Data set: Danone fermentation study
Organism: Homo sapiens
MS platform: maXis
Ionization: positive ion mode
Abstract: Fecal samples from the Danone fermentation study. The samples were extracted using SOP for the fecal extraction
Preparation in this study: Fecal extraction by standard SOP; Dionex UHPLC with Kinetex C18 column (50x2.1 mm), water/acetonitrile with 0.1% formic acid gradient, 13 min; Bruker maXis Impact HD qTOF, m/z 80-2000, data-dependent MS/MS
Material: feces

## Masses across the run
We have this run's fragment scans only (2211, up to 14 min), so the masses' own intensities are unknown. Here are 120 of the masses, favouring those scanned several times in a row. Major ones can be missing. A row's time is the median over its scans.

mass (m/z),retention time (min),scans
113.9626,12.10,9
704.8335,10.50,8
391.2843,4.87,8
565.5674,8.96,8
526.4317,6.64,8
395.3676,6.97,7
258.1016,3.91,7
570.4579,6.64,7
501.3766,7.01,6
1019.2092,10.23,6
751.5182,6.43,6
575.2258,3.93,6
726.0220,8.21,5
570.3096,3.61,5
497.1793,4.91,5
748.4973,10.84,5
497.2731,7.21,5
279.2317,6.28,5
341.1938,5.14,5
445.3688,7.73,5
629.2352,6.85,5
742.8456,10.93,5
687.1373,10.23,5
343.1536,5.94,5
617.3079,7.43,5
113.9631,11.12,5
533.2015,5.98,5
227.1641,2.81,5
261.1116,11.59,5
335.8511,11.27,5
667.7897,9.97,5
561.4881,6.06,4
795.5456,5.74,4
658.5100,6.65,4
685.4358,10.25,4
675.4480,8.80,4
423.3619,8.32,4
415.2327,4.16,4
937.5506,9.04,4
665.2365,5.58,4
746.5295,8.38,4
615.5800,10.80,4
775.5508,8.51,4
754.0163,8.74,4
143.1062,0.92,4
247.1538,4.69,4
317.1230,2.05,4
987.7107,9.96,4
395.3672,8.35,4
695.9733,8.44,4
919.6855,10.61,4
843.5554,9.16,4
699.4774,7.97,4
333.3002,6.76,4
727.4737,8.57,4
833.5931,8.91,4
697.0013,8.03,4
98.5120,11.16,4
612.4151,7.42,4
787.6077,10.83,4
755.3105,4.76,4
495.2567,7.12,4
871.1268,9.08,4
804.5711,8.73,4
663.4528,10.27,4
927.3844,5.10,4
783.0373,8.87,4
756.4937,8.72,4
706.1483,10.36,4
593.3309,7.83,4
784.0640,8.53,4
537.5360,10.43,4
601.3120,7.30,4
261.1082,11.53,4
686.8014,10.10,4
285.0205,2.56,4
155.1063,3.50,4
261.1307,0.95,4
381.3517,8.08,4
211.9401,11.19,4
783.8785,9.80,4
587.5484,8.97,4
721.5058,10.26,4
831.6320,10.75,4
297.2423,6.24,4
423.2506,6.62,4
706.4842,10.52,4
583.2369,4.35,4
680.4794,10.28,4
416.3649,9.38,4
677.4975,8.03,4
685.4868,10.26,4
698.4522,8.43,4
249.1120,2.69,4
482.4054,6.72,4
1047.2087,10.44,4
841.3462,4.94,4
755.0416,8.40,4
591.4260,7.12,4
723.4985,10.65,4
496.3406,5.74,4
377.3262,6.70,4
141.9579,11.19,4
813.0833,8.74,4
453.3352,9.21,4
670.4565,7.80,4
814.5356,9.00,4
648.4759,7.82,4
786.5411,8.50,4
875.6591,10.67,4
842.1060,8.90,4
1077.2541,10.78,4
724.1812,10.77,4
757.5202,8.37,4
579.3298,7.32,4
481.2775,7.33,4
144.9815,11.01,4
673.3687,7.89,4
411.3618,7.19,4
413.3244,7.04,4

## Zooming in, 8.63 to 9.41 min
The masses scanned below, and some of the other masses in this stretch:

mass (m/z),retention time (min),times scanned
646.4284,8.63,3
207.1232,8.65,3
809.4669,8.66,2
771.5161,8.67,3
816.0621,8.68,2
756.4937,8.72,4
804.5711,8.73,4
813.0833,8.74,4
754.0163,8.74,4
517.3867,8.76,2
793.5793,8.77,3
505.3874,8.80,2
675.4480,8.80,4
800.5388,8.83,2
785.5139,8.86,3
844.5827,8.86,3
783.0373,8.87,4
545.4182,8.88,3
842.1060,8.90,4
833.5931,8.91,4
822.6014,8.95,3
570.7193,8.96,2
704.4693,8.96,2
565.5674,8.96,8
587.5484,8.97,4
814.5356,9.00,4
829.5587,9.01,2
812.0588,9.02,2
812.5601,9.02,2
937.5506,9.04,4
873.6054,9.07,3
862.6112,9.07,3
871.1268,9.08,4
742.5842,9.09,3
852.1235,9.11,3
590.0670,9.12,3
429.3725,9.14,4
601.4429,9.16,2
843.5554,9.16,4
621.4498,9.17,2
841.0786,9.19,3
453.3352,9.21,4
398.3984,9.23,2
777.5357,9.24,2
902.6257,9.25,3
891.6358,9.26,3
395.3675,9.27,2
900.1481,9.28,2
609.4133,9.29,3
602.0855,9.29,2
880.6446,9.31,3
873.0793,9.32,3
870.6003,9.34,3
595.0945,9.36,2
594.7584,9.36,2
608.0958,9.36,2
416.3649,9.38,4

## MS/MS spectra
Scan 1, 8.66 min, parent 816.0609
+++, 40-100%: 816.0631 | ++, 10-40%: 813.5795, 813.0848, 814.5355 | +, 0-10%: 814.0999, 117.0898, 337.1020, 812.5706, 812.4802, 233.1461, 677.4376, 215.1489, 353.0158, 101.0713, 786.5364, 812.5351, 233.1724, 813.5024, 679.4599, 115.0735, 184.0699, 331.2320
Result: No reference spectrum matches. No formula scored well. By mass alone: 101.0713 C4H9N2O+.

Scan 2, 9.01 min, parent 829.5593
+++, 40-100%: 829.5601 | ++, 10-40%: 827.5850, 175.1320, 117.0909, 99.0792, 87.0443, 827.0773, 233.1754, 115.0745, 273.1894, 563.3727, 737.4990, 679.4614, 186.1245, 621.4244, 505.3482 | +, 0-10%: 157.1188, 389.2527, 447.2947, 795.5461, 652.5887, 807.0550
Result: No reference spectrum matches. No formula scored well. By mass alone: 117.0909 C6H13O2+, 87.0443 C4H7O2+.

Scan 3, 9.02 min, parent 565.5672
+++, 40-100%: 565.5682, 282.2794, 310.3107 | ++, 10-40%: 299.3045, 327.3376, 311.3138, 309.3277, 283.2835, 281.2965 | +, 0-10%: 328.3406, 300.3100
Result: Likely N-[2-(hexadecanoylamino)ethyl]octadecanamide, CCCCCCCCCCCCCCCCCC(=O)NCCNC(=O)CCCCCCCCCCCCCCC or a close isomer (C36H72N2O2, [M+H]+). Estimated probability 0.73. Class: Fatty Acyls.
Peaks:
282.2794: C18H36NO+
299.3045: C18H39N2O+
309.3277: C20H41N2+
310.3107: C20H40NO+
327.3376: C20H43N2O+
565.5682: C36H73N2O2+ precursor

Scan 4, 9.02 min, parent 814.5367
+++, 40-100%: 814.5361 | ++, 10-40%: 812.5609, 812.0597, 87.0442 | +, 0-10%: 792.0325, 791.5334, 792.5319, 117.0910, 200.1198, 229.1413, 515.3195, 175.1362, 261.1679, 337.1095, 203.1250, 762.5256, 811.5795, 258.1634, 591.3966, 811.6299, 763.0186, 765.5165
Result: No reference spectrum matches. No formula scored well. By mass alone: 117.0910 C6H13O2+, 87.0442 C4H7O2+.

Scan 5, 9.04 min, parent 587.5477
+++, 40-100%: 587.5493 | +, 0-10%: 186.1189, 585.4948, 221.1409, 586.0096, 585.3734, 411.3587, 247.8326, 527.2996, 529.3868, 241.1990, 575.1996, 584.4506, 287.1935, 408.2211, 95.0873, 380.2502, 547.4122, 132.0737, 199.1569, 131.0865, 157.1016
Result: Elutes with scan 3, and the two masses fit one molecule, C36H72N2O2, as [M+H]+ there and [M+Na]+ here. So this ion is probably C36H72N2NaO2+.

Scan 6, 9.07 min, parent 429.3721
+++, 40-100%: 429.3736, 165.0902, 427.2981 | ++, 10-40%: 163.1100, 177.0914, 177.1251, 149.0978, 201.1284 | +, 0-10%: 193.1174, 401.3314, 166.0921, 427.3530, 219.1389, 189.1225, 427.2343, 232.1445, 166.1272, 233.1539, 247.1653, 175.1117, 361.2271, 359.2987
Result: The ion is C29H49O2+.

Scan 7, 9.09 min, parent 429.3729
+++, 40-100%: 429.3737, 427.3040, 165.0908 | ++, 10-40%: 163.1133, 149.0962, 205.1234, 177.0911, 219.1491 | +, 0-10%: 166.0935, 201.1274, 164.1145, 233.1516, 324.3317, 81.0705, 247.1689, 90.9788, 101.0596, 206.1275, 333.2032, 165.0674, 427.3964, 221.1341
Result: Tentative composition C29H49O2+.

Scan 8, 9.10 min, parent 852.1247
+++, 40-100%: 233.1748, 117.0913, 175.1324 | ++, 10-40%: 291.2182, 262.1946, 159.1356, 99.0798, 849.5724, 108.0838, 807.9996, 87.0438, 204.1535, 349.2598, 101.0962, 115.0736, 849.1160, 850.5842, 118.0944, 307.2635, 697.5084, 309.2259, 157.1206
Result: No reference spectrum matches. No formula scored well. By mass alone: 117.0913 C6H13O2+, 101.0962 C6H13O+, 87.0438 C4H7O2+.

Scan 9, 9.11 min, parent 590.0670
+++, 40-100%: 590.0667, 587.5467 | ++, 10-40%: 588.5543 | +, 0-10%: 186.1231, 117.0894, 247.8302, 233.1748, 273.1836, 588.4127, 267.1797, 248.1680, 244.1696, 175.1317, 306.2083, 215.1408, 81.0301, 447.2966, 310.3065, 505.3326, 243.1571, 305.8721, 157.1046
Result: Likely inorganic or metal-containing ion. Estimated probability 0.80.

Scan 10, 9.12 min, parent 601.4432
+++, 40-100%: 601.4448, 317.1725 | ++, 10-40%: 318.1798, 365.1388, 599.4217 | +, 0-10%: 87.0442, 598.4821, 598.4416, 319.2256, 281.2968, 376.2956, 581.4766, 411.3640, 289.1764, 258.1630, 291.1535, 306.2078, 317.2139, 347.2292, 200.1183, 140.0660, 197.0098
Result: Tentative composition C37H61O6+. A better scan would help confirm this. Estimated probability 0.75.
Peaks:
87.0442: C4H7O2+
317.1725: C19H25O4+
319.2256: C20H31O3+
411.3640: C29H47O+
601.4448: C37H61O6+ precursor

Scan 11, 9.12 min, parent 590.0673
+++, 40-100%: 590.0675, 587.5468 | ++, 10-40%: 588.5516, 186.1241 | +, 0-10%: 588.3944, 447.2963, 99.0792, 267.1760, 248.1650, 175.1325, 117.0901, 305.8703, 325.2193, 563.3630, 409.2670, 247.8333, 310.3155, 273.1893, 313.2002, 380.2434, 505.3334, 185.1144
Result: Likely inorganic or metal-containing ion. Estimated probability 0.80.

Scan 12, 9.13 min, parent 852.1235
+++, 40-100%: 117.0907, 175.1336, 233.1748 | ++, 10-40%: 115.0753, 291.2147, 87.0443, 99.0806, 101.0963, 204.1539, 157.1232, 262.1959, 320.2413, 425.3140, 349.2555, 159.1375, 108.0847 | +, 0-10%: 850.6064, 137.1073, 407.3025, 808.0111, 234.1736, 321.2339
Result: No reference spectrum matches. No formula scored well. By mass alone: 137.1073 C8H13N2+, 115.0753 C6H11O2+, 101.0963 C6H13O+, 99.0806 C6H11O+, 87.0443 C4H7O2+.

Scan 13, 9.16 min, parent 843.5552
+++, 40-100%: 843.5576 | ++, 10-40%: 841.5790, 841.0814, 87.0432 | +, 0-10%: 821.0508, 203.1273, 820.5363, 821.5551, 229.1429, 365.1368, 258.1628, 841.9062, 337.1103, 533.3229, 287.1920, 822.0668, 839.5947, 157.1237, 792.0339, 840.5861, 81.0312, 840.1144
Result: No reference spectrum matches. No formula scored well. By mass alone: 87.0432 C4H7O2+.

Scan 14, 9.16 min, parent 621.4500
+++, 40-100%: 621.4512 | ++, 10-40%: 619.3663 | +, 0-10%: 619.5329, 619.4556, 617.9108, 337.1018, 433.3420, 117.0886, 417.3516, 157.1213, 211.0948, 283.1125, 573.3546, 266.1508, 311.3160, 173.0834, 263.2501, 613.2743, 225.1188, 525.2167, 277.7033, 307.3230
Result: Tentative composition C38H62NaO5+. This ion alone may not settle the call.

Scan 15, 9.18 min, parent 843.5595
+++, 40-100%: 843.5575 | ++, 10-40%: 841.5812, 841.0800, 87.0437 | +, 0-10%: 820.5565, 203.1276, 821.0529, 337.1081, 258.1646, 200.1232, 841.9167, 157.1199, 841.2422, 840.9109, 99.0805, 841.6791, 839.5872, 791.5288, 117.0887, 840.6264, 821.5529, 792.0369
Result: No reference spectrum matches. No formula scored well. By mass alone: 99.0805 C6H11O+, 87.0437 C4H7O2+.

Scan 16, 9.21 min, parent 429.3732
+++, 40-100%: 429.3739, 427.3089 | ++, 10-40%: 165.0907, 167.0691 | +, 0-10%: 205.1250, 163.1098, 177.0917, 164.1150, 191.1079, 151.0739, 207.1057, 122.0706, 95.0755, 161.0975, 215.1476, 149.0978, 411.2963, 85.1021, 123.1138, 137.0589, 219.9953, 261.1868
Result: Tentative composition C29H49O2+.

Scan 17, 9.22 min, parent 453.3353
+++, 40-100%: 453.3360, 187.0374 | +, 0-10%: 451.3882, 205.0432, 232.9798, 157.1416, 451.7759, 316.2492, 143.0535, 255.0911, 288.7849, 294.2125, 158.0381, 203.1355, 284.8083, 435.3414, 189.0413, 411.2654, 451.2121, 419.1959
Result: Tentative composition C30H45O3+. A better scan would help confirm this.

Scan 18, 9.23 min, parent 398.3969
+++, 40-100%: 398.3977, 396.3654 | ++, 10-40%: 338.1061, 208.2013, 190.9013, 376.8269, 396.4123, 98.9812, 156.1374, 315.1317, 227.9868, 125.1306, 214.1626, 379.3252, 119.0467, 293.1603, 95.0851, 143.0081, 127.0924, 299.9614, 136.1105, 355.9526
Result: Tentative composition C25H52NO2+. A better scan would help confirm this. Some main peaks are unassigned, so the spectrum may be mixed.

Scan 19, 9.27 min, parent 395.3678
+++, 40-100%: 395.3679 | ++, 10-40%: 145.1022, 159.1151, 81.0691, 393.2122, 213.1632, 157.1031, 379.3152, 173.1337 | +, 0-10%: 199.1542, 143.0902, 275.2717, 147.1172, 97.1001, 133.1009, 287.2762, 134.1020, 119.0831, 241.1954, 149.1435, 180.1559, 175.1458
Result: Tentative composition C29H47+.

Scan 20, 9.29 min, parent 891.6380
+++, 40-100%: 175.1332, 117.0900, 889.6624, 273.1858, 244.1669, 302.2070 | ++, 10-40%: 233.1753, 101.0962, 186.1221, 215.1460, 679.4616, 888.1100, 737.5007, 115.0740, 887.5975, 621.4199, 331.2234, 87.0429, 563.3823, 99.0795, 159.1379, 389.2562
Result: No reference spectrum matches. No formula scored well. By mass alone: 159.1379 C9H19O2+, 101.0962 C6H13O+.

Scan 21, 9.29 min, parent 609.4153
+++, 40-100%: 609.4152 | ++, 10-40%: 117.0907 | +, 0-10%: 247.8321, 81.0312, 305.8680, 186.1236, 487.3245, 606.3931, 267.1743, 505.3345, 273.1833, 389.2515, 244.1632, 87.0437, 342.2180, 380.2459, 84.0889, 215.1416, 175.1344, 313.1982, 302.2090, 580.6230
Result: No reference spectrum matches. No formula scored well. By mass alone: 87.0437 C4H7O2+.

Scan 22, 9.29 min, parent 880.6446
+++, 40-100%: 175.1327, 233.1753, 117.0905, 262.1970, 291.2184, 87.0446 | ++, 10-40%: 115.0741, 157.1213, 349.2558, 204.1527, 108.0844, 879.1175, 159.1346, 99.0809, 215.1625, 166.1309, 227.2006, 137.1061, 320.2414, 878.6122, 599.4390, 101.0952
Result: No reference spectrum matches. No formula scored well. By mass alone: 99.0809 C6H11O+, 87.0446 C4H7O2+.

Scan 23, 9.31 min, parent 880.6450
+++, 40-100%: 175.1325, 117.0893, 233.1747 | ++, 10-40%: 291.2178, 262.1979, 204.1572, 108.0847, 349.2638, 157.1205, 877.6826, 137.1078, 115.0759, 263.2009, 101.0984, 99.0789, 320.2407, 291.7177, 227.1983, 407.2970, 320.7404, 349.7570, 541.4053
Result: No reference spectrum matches. No formula scored well. By mass alone: 137.1078 C8H13N2+, 115.0759 C6H11O2+.

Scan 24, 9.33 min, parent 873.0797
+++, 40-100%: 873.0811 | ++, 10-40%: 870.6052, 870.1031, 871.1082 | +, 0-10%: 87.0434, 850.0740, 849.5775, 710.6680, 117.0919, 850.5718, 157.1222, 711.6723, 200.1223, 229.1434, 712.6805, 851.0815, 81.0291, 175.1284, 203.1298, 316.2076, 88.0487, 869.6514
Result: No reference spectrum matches. No formula scored well. By mass alone: 157.1222 C9H17O2+, 87.0434 C4H7O2+.

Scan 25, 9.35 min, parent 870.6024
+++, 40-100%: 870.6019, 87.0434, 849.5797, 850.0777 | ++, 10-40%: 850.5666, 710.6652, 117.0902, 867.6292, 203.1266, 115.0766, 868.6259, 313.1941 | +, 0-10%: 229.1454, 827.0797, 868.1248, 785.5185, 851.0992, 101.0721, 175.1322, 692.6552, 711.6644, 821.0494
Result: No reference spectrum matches. No formula scored well. By mass alone: 87.0434 C4H7O2+.

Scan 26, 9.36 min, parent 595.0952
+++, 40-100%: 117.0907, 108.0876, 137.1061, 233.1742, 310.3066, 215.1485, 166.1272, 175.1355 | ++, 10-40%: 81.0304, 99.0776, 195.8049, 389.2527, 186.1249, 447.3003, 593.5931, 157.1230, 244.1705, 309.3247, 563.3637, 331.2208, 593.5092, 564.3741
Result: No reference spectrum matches. No formula scored well. By mass alone: 157.1230 C9H17O2+.

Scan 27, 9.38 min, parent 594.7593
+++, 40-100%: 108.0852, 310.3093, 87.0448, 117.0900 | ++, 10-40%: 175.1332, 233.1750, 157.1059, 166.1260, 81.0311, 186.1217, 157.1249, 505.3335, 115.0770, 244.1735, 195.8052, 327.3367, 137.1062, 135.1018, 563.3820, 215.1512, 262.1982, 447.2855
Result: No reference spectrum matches. No formula scored well. By mass alone: 135.1018 C6H15O3+, 87.0448 C4H7O2+.

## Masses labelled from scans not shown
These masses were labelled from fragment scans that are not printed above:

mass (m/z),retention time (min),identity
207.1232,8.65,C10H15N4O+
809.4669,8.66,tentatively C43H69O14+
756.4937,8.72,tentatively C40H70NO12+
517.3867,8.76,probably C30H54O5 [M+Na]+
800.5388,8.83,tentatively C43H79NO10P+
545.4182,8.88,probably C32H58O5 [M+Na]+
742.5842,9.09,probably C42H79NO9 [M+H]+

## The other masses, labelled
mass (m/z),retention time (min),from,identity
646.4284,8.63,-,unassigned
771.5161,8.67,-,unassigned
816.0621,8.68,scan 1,unassigned
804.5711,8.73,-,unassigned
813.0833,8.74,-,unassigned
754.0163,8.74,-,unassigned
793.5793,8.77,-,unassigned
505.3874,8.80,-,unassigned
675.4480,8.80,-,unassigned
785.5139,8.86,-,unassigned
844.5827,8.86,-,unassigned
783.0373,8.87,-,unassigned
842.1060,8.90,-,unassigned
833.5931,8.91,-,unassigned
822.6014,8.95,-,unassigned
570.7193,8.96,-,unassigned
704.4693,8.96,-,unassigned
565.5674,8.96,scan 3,"likely N-[2-(hexadecanoylamino)ethyl]octadecanamide or an isomer, C36H72N2O2 [M+H]+, usually a lab contaminant"
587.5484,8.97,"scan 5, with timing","probably [M+Na]+ of the molecule that gives 565.5674 (likely N-[2-(hexadecanoylamino)ethyl]octadecanamide or an isomer), usually a lab contaminant"
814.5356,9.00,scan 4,unassigned
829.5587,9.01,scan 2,unassigned
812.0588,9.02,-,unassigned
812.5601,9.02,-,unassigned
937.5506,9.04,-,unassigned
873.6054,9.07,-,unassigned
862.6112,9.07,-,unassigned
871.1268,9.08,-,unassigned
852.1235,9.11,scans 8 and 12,unassigned
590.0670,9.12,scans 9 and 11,probably an inorganic or metal-containing ion
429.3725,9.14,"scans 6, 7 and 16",probably C29H49O2+
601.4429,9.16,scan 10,tentatively C37H61O6+
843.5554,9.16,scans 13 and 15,unassigned
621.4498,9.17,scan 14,tentatively C38H62NaO5+
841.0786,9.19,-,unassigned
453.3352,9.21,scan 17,tentatively C30H45O3+
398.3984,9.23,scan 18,tentatively C25H52NO2+ (the spectrum may be mixed)
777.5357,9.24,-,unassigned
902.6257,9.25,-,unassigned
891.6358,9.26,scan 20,unassigned
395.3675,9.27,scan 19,tentatively C29H47+
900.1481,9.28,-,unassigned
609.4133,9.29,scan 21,unassigned
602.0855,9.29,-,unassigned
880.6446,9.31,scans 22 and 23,unassigned
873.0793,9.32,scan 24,unassigned
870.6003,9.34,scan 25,unassigned
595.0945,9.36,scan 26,unassigned
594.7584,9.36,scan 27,unassigned
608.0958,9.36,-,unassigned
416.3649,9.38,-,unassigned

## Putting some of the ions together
- At 8.96 min, 2 masses probably come from one molecule, likely N-[2-(hexadecanoylamino)ethyl]octadecanamide or an isomer (C36H72N2O2), usually a lab contaminant: 565.5674 [M+H]+ and 587.5484 [M+Na]+.